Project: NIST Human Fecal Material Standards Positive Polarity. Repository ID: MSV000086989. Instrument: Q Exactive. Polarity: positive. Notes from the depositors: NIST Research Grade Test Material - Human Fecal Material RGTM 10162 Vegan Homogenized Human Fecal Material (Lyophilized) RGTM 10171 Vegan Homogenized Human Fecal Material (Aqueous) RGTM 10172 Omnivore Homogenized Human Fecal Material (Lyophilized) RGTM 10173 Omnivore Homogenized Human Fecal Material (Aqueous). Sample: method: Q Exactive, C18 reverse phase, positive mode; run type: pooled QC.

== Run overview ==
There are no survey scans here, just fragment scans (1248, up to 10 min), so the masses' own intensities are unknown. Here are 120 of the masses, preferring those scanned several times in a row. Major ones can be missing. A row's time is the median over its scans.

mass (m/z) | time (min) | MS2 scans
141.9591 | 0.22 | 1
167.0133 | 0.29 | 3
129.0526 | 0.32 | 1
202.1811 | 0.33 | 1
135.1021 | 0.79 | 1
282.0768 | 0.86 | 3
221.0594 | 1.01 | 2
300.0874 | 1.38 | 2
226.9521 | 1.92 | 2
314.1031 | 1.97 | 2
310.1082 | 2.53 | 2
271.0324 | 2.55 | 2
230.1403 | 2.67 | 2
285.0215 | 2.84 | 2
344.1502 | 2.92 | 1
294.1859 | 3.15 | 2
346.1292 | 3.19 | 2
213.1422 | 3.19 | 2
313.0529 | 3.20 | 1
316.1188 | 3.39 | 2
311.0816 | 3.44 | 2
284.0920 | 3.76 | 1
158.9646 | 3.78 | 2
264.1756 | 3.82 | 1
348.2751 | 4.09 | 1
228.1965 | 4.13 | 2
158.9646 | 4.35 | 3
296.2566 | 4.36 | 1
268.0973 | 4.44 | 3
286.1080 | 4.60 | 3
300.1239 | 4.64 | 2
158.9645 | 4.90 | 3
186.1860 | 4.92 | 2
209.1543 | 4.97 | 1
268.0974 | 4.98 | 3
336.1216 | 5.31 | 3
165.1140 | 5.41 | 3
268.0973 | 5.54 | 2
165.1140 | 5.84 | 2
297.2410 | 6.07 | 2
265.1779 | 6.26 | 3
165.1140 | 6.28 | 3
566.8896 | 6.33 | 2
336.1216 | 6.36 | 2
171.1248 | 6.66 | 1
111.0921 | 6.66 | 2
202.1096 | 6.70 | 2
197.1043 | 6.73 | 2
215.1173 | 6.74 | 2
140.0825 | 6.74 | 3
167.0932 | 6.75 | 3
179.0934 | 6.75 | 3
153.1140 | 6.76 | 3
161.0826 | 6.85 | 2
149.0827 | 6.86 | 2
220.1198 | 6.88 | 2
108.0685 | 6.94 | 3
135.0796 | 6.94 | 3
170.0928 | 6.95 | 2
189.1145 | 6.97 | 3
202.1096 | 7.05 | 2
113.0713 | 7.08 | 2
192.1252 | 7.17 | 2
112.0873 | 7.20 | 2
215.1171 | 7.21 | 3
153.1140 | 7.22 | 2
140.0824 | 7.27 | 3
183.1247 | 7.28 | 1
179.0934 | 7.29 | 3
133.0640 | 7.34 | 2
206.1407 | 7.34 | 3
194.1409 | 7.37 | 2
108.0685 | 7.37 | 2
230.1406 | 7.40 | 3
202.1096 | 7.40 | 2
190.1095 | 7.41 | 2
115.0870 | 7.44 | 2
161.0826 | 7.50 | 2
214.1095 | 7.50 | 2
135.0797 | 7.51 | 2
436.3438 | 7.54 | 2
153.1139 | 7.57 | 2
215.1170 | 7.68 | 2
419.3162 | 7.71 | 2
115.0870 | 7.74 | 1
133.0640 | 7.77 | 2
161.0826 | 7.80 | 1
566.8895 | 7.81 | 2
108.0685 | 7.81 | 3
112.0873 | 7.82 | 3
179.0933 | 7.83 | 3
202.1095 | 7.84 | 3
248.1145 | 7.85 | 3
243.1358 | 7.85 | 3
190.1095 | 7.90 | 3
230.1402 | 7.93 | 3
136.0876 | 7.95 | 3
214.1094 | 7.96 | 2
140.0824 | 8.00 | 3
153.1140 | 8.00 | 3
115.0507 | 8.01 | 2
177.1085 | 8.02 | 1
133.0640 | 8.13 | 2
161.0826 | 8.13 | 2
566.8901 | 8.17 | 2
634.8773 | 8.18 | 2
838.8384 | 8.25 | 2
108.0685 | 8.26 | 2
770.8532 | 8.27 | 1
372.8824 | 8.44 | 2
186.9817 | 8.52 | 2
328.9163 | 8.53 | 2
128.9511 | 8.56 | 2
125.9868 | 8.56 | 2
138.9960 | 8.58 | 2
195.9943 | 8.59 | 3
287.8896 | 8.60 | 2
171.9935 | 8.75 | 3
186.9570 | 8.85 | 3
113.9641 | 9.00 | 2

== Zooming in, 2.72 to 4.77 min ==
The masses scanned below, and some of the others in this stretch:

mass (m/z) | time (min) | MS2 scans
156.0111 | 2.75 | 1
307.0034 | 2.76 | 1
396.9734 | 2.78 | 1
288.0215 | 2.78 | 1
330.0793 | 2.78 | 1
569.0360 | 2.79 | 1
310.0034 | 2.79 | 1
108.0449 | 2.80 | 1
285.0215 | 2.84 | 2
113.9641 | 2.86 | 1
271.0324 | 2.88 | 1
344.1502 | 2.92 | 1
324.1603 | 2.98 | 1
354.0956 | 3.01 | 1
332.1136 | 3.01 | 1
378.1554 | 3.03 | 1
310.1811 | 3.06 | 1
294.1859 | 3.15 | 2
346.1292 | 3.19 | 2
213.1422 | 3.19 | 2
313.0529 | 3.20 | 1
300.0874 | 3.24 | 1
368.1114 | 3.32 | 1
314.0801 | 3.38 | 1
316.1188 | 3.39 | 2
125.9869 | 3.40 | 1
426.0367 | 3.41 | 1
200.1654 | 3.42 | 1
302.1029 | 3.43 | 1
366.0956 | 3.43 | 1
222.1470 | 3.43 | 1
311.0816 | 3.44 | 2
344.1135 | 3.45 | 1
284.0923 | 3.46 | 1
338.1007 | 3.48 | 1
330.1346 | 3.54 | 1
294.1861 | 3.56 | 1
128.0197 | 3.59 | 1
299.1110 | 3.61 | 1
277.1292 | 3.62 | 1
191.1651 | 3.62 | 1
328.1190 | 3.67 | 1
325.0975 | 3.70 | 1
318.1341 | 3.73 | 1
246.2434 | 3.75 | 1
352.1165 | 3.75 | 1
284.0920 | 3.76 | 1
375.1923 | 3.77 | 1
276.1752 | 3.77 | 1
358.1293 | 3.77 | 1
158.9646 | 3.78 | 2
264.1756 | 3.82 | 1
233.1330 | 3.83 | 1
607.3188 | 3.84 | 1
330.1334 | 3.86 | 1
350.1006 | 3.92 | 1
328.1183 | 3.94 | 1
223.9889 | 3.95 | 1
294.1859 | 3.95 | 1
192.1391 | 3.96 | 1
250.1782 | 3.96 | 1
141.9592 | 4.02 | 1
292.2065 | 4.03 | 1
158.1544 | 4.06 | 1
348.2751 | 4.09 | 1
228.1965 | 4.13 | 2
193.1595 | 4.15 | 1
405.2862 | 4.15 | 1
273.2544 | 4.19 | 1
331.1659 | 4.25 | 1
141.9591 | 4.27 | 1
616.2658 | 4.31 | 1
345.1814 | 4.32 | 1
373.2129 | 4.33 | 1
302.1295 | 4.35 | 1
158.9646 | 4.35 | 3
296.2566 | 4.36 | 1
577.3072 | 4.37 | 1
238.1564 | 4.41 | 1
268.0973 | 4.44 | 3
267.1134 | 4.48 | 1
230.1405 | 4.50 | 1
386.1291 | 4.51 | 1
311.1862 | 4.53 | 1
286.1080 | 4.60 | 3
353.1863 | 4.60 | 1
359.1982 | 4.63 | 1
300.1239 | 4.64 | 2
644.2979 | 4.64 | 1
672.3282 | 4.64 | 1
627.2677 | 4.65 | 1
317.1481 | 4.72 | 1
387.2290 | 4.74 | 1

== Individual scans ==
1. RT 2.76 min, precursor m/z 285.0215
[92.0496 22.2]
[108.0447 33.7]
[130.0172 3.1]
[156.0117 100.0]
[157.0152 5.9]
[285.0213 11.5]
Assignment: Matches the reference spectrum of Sulfachloropyridazine. Formula C10H9ClN4O2S, ion [M+H]+, structure Nc1ccc(S(=O)(=O)Nc2ccc(Cl)nn2)cc1. Alternative with the same formula: Sulfaclozine (Nc1ccc(S(=O)(=O)Nc2cncc(Cl)n2)cc1).
Annotated peaks: 92.0496 = C6H6N+; 108.0447 = C6H6NO+; 130.0172 = C4H5ClN3+; 156.0117 = C6H6NO2S+; 285.0213 = precursor

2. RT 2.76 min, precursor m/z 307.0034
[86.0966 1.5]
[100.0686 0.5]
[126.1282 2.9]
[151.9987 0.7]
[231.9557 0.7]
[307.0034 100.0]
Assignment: Comes out with scan 1, and together they fit one molecule, C10H9ClN4O2S, as [M+H]+ there and [M+Na]+ here. The ion is then C10H9ClN4NaO2S+.

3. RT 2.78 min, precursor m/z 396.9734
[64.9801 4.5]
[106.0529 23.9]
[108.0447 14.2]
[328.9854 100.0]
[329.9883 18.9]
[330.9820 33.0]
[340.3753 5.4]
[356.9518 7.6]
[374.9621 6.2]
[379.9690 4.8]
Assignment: Likely inorganic or metal-containing ion. A better scan would help confirm this. (p = 0.77)

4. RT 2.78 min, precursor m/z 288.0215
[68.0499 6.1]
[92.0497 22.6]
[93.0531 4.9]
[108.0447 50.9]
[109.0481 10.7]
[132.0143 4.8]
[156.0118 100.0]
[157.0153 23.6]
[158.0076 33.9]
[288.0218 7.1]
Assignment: Tentatively Cc1onc(NS(=O)(=O)c2ccc(N)cc2)c1Cl (C10H10ClN3O3S, [M+H]+). (p = 0.67).
Candidates for C10H10ClN3O3S [M+H]+, with the chance of each: Cc1onc(NS(=O)(=O)c2ccc(N)cc2)c1Cl 0.67; other 0.33
Annotated peaks: 68.0499 = C4H6N+; 92.0497 = C6H6N+; 108.0447 = C6H6NO+; 156.0118 = C6H6NO2S+; 288.0218 = precursor

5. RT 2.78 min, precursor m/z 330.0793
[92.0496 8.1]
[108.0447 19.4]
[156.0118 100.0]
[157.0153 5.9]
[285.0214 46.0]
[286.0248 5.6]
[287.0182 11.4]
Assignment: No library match. No confident formula. Mass differences fit C2H7N to 285.0214. Fragments with one fitting formula: 108.0447 C6H6NO+, 92.0496 C6H6N+.

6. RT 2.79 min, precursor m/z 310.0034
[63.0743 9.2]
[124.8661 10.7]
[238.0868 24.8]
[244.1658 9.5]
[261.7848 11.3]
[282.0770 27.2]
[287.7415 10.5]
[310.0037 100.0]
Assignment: Comes out with scan 4, and the two masses fit one molecule, C10H10ClN3O3S, as [M+H]+ there and [M+Na]+ here. The ion is then C10H10ClN3NaO3S+.

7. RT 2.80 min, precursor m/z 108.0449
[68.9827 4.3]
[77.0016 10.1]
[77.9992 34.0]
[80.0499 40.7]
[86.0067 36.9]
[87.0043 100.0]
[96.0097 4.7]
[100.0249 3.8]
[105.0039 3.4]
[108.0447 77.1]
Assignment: Best ion formula, uncertain: C6H6NO+. Possibly formed in the source. Much of the strong signal is not assigned to this ion.

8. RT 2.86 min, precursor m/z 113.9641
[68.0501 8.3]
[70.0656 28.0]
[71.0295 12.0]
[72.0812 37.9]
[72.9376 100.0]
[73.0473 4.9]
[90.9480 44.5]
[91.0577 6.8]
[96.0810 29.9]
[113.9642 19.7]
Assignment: Probably not a sample metabolite as such: iron adduct ion, FeC2H4NO+. (p = 0.97)

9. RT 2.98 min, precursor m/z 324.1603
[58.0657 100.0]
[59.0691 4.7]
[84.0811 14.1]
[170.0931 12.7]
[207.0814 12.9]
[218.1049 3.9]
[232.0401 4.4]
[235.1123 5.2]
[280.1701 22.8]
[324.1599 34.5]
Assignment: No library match. Candidate ion formulas, none certain: C20H22NO3+ 0.89. The first would be C20H21NO3 as [M+H]+. Assuming C20H22NO3+: fragments: 280.1701 C19H22NO+, 235.1123 C17H15O+, 207.0814 C15H11O+, 84.0811 C5H10N+, 58.0657 C3H8N+. Mass differences fit CO2 to 280.1701.

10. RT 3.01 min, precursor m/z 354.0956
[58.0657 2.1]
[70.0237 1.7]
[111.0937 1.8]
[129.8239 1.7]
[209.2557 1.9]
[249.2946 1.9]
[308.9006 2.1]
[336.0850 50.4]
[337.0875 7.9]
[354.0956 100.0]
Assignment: Likely formula C17H17NO6 ([M+Na]+, ion C17H17NNaO6+). This ion alone may not settle the call. (p = 0.88).
Annotated peaks: 58.0657 = C3H8N+; 336.0850 = C17H15NNaO5+ (loss of H2O); 354.0956 = precursor

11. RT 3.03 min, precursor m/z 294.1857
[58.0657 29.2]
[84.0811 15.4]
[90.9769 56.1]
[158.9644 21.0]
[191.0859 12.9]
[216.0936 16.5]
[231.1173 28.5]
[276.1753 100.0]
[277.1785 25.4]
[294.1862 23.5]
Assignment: [M+H]+ of C20H23NO, probably E-10-Hydroxyamitriptyline, CN(C)CCC=C1c2ccccc2CC(O)c2ccccc21. (p = 0.71).
Candidates for C20H23NO [M+H]+, with the chance of each: E-10-Hydroxyamitriptyline, CN(C)CCC=C1c2ccccc2CC(O)c2ccccc21 0.71; CN(C)CCCC1(O)c2ccccc2C=Cc2ccccc21 0.05; other 0.24
Annotated peaks: 58.0657 = C3H8N+ dimethyliminium; 84.0811 = C5H10N+; 191.0859 = C15H11+; 216.0936 = C17H12+•; 231.1173 = C18H15+; 276.1753 = C20H22N+ (loss of H2O); 294.1862 = precursor

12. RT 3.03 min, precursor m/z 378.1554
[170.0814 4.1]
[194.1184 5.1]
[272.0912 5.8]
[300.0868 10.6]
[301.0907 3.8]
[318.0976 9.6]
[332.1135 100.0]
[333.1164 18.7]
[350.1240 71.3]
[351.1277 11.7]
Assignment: Best ion formula, uncertain: C19H24NO7+. (p = 0.75).
Annotated peaks: 170.0814 = C8H12NO3+; 194.1184 = C11H16NO2+; 300.0868 = C16H14NO5+; 318.0976 = C16H16NO6+ (loss of C3H8O); 332.1135 = C17H18NO6+ (loss of C2H6O); 350.1240 = C17H20NO7+ (loss of C2H4)

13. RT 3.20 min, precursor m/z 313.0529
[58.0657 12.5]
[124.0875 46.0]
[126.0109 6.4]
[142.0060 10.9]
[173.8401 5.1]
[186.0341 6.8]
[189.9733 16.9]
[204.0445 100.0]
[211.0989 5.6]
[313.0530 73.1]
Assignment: Ion formula C12H14ClN4O2S+; adduct and structure open.

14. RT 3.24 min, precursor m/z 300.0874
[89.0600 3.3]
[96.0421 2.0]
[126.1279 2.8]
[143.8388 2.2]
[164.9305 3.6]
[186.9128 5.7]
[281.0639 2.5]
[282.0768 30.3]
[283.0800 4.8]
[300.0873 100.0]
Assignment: Best ion formula, uncertain: C16H14NO5+. A better scan would help confirm this. (p = 0.86).
Annotated peaks: 282.0768 = C16H12NO4+ (loss of H2O); 300.0873 = precursor

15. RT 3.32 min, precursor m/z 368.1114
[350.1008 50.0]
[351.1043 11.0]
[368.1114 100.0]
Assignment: Likely formula C18H19NO6 ([M+Na]+, ion C18H19NNaO6+). This ion alone may not settle the call. (p = 0.89).
Annotated peaks: 350.1008 = C18H17NNaO5+ (loss of H2O); 368.1114 = precursor

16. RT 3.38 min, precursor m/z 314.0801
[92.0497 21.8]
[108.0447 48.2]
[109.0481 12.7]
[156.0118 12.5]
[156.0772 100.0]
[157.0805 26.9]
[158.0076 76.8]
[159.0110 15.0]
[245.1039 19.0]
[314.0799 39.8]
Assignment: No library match. No confident formula. Fragments with one fitting formula: 156.0772 C6H10N3O2+, 108.0447 C6H6NO+, 92.0497 C6H6N+.

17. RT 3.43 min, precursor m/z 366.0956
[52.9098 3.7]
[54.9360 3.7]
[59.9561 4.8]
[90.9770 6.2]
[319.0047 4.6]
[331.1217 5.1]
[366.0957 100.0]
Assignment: Best ion formula, uncertain: C18H17NNaO6+. This ion alone may not settle the call.

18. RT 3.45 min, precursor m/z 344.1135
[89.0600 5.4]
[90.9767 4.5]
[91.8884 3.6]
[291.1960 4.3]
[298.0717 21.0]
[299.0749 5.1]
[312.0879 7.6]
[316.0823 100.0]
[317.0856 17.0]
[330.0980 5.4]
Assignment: Likely formula C18H17NO6 ([M+H]+, ion C18H18NO6+). (p = 0.74).
Annotated peaks: 89.0600 = C4H9O2+; 298.0717 = C16H12NO5+ (loss of C2H6O); 312.0879 = C17H14NO5+ (loss of CH4O); 316.0823 = C16H14NO6+ (loss of C2H4); 330.0980 = C17H16NO6+ (loss of CH2)

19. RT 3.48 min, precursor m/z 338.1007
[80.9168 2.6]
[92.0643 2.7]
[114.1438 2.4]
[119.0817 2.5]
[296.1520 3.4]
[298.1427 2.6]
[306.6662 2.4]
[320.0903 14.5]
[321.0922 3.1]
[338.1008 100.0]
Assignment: Ion formula C17H17NNaO5+; adduct and structure open. This ion alone may not settle the call.

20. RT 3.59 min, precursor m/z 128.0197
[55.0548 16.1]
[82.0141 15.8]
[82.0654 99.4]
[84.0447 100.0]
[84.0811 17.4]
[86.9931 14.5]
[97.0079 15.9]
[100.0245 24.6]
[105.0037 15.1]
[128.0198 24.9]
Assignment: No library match. No confident formula. Mass differences fit CO to 100.0245, CH2O2 to 82.0141.

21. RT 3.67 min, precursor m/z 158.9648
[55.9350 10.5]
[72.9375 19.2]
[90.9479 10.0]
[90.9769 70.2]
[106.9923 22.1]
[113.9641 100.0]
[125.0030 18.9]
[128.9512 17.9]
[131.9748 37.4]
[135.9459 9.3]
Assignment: Likely salt cluster ion. (p = 0.80)

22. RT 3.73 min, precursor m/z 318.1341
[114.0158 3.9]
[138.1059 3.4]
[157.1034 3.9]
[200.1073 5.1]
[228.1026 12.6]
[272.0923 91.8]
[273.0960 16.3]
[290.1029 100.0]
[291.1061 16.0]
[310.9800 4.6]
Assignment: Likely formula C17H19NO5 ([M+H]+, ion C17H20NO5+). (p = 0.87).
Annotated peaks: 200.1073 = C13H14NO+; 228.1026 = C14H14NO2+ (loss of C3H6O3); 272.0923 = C15H14NO4+ (loss of C2H6O); 290.1029 = C15H16NO5+ (loss of C2H4)

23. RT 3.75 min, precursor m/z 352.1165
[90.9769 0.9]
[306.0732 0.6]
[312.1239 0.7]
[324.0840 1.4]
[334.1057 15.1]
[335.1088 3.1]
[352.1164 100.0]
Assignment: Likely formula C18H19NO5 ([M+Na]+, ion C18H19NNaO5+). (p = 0.74).
Annotated peaks: 312.1239 = C18H18NO4+ (loss of HNaO); 334.1057 = C18H17NNaO4+ (loss of H2O); 352.1164 = precursor

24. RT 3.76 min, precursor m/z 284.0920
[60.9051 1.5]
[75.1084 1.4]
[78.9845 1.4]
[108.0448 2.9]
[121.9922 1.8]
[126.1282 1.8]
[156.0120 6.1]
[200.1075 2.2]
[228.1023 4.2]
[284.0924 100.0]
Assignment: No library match. No confident formula. Fragments with one fitting formula: 108.0448 C6H6NO+.

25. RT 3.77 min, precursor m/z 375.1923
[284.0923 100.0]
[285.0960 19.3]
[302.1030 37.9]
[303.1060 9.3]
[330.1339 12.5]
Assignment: Best ion formula, uncertain: C20H27N2O5+. Much of the strong signal is not assigned to this ion.

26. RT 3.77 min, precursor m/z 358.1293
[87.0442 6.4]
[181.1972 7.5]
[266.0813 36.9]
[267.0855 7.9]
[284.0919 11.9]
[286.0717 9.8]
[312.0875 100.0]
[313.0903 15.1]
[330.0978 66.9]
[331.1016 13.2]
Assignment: Likely formula C19H19NO6 ([M+H]+, ion C19H20NO6+). (p = 0.86).
Candidates for C19H19NO6 [M+H]+, with the chance of each: CCOC(=O)c1cn2c(cc1=O)-c1cc3c(cc1CC2)OCC(O)CO3 0.10; other 0.90
Annotated peaks: 87.0442 = C4H7O2+; 266.0813 = C16H12NO3+ (loss of C3H8O3); 284.0919 = C16H14NO4+ (loss of C3H6O2); 286.0717 = C15H12NO5+ (loss of C4H8O); 312.0875 = C17H14NO5+ (loss of C2H6O); 330.0978 = C17H16NO6+ (loss of C2H4)

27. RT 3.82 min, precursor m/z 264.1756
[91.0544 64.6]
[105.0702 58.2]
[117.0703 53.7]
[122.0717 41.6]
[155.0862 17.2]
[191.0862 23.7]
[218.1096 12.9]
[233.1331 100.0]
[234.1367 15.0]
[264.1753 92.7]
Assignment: [M+H]+ of C19H21N, probably Nortriptyline, CNCCC=C1c2ccccc2CCc2ccccc21. (p = 0.73).
Candidates for C19H21N [M+H]+, with the chance of each: Nortriptyline, CNCCC=C1c2ccccc2CCc2ccccc21 0.73; other 0.27
Annotated peaks: 91.0544 = C7H7+ benzyl/tropylium; 105.0702 = C8H9+; 117.0703 = C9H9+; 155.0862 = C12H11+; 191.0862 = C15H11+ (loss of C4H11N); 218.1096 = C17H14+•; 233.1331 = C18H17+ (loss of CH5N); 264.1753 = precursor

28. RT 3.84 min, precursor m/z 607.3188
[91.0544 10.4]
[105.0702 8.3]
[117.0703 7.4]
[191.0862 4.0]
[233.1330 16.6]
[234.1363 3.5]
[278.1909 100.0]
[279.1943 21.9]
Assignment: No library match. No confident formula. Fragments with one fitting formula: 117.0703 C9H9+, 105.0702 C8H9+, 91.0544 C7H7+.

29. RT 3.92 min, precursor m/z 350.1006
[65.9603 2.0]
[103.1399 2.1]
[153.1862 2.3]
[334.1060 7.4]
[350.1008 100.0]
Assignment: Ion formula C18H17NNaO5+; adduct and structure open. This ion alone may not settle the call.

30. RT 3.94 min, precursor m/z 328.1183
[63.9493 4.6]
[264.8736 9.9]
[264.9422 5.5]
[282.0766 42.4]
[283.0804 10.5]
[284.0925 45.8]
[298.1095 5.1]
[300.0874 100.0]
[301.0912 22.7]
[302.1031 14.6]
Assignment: Likely formula C18H17NO5 ([M+H]+, ion C18H18NO5+). A better scan would help confirm this. (p = 0.85).
Annotated peaks: 282.0766 = C16H12NO4+ (loss of C2H6O); 284.0925 = C16H14NO4+ (loss of C2H4O); 300.0874 = C16H14NO5+ (loss of C2H4); 302.1031 = C16H16NO5+ (loss of C2H2)

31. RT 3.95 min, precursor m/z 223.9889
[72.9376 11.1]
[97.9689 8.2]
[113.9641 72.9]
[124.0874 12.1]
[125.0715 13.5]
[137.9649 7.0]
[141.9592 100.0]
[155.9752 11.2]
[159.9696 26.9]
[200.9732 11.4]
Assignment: Likely inorganic or metal-containing ion. (p = 0.80)

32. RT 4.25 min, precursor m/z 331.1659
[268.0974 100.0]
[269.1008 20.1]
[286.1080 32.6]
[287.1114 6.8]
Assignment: [M+NH4]+ of C18H19NO4, probably Coumarin 314, CCOC(=O)c1cc2cc3c4c(c2oc1=O)CCCN4CCC3. (p = 0.87).
Candidates for C18H19NO4 [M+NH4]+, with the chance of each: Coumarin 314, CCOC(=O)c1cc2cc3c4c(c2oc1=O)CCCN4CCC3 0.87; other 0.13
Annotated peaks: 268.0974 = C16H14NO3+ (piece *C(=O)c1cc2cc3c4c(c2oc1=O)CCCN4CCC3); 286.1080 = C16H16NO4+ (loss of C2H7N)

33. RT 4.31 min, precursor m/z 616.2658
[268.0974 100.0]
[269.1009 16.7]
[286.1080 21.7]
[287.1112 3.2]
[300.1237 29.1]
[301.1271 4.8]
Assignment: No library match. No confident formula.

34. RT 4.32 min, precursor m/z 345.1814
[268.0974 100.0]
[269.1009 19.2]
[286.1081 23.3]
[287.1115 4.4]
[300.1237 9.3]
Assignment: Best ion formula, uncertain: C19H25N2O4+. (p = 0.77).
Candidates for C19H21NO4 [M+NH4]+, with the chance of each: CCCOC(=O)c1cccc(N2C(=O)C3C4CCC(C4)C3C2=O)c1 0.12; CC(C)OC(=O)c1cccc(N2C(=O)C3C4CCC(C4)C3C2=O)c1 0.08; CC(C)OC(=O)c1cc2cc3c4c(c2oc1=O)CCCN4CCC3 0.04; other 0.76
Annotated peaks: 268.0974 = C16H14NO3+; 286.1081 = C16H16NO4+ (loss of C3H9N); 300.1237 = C17H18NO4+ (loss of C2H7N)

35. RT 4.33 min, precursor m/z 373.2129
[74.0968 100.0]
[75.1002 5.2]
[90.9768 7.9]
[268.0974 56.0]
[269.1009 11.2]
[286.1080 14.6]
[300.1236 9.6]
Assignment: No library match. Candidate ion formulas, none certain: C21H29N2O4+ 0.34. Fragments with one fitting formula: 74.0968 C4H12N+.

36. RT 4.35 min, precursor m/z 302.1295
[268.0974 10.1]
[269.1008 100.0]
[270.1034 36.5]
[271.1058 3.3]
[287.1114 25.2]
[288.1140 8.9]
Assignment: Best ion formula, uncertain: C19H16N3O+. Much of the strong signal is not assigned to this ion.

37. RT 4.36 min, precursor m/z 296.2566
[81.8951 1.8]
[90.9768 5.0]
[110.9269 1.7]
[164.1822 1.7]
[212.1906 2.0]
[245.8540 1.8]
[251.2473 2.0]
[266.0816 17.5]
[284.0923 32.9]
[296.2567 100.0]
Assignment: Ion formula C16H35NNaO2+; adduct and structure open. This ion alone may not settle the call.

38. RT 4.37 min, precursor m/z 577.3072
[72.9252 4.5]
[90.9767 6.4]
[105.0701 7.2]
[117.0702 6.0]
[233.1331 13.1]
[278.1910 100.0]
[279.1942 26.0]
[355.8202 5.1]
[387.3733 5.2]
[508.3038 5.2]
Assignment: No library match. No confident formula. Fragments with one fitting formula: 117.0702 C9H9+, 105.0701 C8H9+.

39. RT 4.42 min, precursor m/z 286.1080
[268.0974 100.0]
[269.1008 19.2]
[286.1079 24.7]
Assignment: [M+H]+ of C16H15NO4, probably Coumarin 343, O=C(O)c1cc2cc3c4c(c2oc1=O)CCCN4CCC3. (p = 0.82). Likely class: Coumarins and derivatives.
Candidates for C16H15NO4 [M+H]+, with the chance of each: Coumarin 343, O=C(O)c1cc2cc3c4c(c2oc1=O)CCCN4CCC3 0.82; other 0.18
Annotated peaks: 268.0974 = C16H14NO3+ (loss of H2O); 286.1079 = precursor

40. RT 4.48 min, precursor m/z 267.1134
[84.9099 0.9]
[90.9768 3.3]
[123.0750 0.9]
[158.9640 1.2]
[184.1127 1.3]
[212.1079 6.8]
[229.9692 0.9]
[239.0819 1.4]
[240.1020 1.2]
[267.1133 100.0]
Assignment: Best ion formula, uncertain: C16H15N2O2+. A better scan would help confirm this. (p = 0.72).
Annotated peaks: 184.1127 = C13H14N+ (loss of C3HNO2); 212.1079 = C14H14NO+ (loss of C2HNO); 239.0819 = C14H11N2O2+ (loss of C2H4); 240.1020 = C15H14NO2+ (loss of HCN); 267.1133 = precursor

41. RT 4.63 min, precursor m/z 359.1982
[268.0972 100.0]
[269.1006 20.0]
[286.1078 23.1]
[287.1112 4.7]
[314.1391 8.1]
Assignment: Ion formula C20H27N2O4+; adduct and structure open. Much of the strong signal is not assigned to this ion.

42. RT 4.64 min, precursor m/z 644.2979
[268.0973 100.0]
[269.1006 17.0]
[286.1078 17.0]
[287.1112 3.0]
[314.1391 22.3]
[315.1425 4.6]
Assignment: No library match. Candidate ion formulas, none certain: C32H48NNaO9P+ 0.81. The first would be C32H48NO9P as [M+Na]+. Assuming C32H48NNaO9P+: peaks explained: 314.1391 C18H20NO4+, 286.1078 C16H16NO4+, 268.0973 C16H14NO3+.

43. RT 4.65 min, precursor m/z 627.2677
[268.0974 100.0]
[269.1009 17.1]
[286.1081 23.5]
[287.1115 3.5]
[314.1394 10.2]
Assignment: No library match. Candidate ion formulas, none certain: C31H39N4O10+ 0.11.

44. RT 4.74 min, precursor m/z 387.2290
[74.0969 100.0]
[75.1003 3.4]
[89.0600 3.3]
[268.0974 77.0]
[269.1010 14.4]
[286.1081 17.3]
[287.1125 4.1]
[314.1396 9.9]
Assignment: Likely formula C22H30N2O4 ([M+H]+, ion C22H31N2O4+). (p = 0.90).
Annotated peaks: 74.0969 = C4H12N+; 286.1081 = C16H16NO4+; 314.1396 = C18H20NO4+ (loss of C4H11N)

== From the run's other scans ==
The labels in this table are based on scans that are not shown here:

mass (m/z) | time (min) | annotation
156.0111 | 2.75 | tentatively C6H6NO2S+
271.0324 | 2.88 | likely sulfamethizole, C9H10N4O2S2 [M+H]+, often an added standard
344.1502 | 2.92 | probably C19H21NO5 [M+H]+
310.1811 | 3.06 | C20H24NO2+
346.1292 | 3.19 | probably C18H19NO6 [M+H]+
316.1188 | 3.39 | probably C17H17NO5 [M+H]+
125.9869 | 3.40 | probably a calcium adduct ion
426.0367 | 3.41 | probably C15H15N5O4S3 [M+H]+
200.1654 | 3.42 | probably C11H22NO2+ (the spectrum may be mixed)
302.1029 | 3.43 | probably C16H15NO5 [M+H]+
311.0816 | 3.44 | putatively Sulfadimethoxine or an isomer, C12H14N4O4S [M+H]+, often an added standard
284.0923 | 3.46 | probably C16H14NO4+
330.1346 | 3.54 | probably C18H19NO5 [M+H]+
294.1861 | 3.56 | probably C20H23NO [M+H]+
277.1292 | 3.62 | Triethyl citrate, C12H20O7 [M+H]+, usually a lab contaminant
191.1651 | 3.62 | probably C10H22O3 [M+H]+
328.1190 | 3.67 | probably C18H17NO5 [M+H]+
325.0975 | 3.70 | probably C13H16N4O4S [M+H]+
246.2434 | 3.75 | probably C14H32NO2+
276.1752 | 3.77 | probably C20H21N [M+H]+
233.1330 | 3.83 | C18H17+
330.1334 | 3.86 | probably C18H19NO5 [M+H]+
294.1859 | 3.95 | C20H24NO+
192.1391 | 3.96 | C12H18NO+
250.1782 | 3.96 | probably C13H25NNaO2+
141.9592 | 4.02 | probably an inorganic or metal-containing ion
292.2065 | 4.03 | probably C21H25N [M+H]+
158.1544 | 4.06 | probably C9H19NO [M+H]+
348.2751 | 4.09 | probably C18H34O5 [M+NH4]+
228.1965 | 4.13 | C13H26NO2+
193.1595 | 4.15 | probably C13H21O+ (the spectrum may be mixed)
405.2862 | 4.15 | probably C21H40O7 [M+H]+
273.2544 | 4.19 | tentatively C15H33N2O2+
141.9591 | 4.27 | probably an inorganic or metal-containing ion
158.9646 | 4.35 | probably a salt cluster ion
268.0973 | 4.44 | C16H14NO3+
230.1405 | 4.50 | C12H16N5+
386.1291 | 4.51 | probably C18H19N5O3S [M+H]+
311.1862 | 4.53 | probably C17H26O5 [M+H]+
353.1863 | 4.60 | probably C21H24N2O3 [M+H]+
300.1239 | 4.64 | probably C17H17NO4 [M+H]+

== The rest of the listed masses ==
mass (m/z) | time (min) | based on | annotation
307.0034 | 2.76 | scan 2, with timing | probably [M+Na]+ of the molecule that gives 285.0215 (putatively Sulfachloropyridazine or an isomer), often an added standard
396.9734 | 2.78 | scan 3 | probably an inorganic or metal-containing ion
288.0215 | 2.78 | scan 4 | tentatively Cc1onc(NS(=O)(=O)c2ccc(N)cc2)c1Cl, C10H10ClN3O3S [M+H]+, often an added standard
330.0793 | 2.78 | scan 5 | no label
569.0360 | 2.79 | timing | probably [2M+H]+ of the molecule that gives 285.0215 (putatively Sulfachloropyridazine or an isomer), often an added standard
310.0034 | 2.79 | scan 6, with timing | probably [M+Na]+ of the molecule that gives 288.0215 (tentatively Cc1onc(NS(=O)(=O)c2ccc(N)cc2)c1Cl), often an added standard
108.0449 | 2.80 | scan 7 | tentatively C6H6NO+ (the spectrum may be mixed)
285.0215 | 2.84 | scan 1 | putatively Sulfachloropyridazine or an isomer, C10H9ClN4O2S [M+H]+, often an added standard
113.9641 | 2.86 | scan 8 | probably an iron adduct ion
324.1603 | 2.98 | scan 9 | no label
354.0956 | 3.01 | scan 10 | probably C17H17NO6 [M+Na]+
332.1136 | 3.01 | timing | probably [M+H]+ of the molecule that gives 354.0956 (C17H17NO6)
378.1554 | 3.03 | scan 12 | tentatively C19H24NO7+
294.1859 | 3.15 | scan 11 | likely E-10-Hydroxyamitriptyline, C20H23NO [M+H]+
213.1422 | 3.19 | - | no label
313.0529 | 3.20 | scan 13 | probably C12H14ClN4O2S+
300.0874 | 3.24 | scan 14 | tentatively C16H14NO5+
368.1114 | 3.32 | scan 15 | probably C18H19NO6 [M+Na]+
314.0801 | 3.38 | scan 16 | no label
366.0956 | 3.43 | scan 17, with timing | probably [M+Na]+ of the molecule that gives 344.1135 (C18H17NO6)
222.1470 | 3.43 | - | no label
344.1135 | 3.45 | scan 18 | probably C18H17NO6 [M+H]+
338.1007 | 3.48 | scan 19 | probably C17H17NNaO5+
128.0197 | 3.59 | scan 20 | no label
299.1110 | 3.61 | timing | probably [M+Na]+ of the molecule that gives 277.1292 (Triethyl citrate), usually a lab contaminant
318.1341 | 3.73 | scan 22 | probably C17H19NO5 [M+H]+
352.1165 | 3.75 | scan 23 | probably C18H19NO5 [M+Na]+
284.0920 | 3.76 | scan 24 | no label
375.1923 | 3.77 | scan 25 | tentatively C20H27N2O5+ (the spectrum may be mixed)
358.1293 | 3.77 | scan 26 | probably C19H19NO6 [M+H]+
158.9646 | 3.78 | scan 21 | probably a salt cluster ion
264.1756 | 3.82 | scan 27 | likely Nortriptyline, C19H21N [M+H]+
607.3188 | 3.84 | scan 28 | no label
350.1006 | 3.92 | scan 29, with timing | probably [M+Na]+ of the molecule that gives 328.1183 (C18H17NO5)
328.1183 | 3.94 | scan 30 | probably C18H17NO5 [M+H]+
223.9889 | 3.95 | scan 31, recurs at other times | probably an inorganic or metal-containing ion (perhaps background, or a peak's tail)
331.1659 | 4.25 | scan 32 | likely Coumarin 314, C18H19NO4 [M+NH4]+, usually a lab contaminant
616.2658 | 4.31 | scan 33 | no label
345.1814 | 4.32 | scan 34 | tentatively C19H25N2O4+
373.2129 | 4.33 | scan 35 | no label
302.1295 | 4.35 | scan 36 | tentatively C19H16N3O+ (the spectrum may be mixed)
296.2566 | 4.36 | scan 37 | probably C16H35NNaO2+
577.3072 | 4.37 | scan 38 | no label
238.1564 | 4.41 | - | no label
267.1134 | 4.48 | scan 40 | tentatively C16H15N2O2+
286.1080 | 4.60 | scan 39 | likely Coumarin 343, C16H15NO4 [M+H]+, usually a lab contaminant
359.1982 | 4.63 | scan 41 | probably C20H27N2O4+ (the spectrum may be mixed)
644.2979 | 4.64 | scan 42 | no label
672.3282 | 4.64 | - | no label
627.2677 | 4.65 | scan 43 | no label
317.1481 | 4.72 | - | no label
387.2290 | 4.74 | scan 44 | probably C22H30N2O4 [M+H]+

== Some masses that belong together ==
- At 2.78 min, 2 masses probably come from one molecule, tentatively Cc1onc(NS(=O)(=O)c2ccc(N)cc2)c1Cl (C10H10ClN3O3S), often an added standard: 288.0215 [M+H]+ and 310.0034 [M+Na]+.
- At 2.84 min, 3 masses probably come from one molecule, putatively Sulfachloropyridazine or an isomer (C10H9ClN4O2S), often an added standard: 285.0215 [M+H]+, 307.0034 [M+Na]+ and 569.0360 [2M+H]+.
- At 3.01 min, 2 masses probably come from one molecule, C17H17NO6: 354.0956 [M+Na]+ and 332.1136 [M+H]+.
- At 3.45 min, 2 masses probably come from one molecule, C18H17NO6: 344.1135 [M+H]+ and 366.0956 [M+Na]+.
- At 3.62 min, 2 masses probably come from one molecule, Triethyl citrate (C12H20O7), usually a lab contaminant: 277.1292 [M+H]+ and 299.1110 [M+Na]+.
- At 3.94 min, 2 masses probably come from one molecule, C18H17NO5: 328.1183 [M+H]+ and 350.1006 [M+Na]+.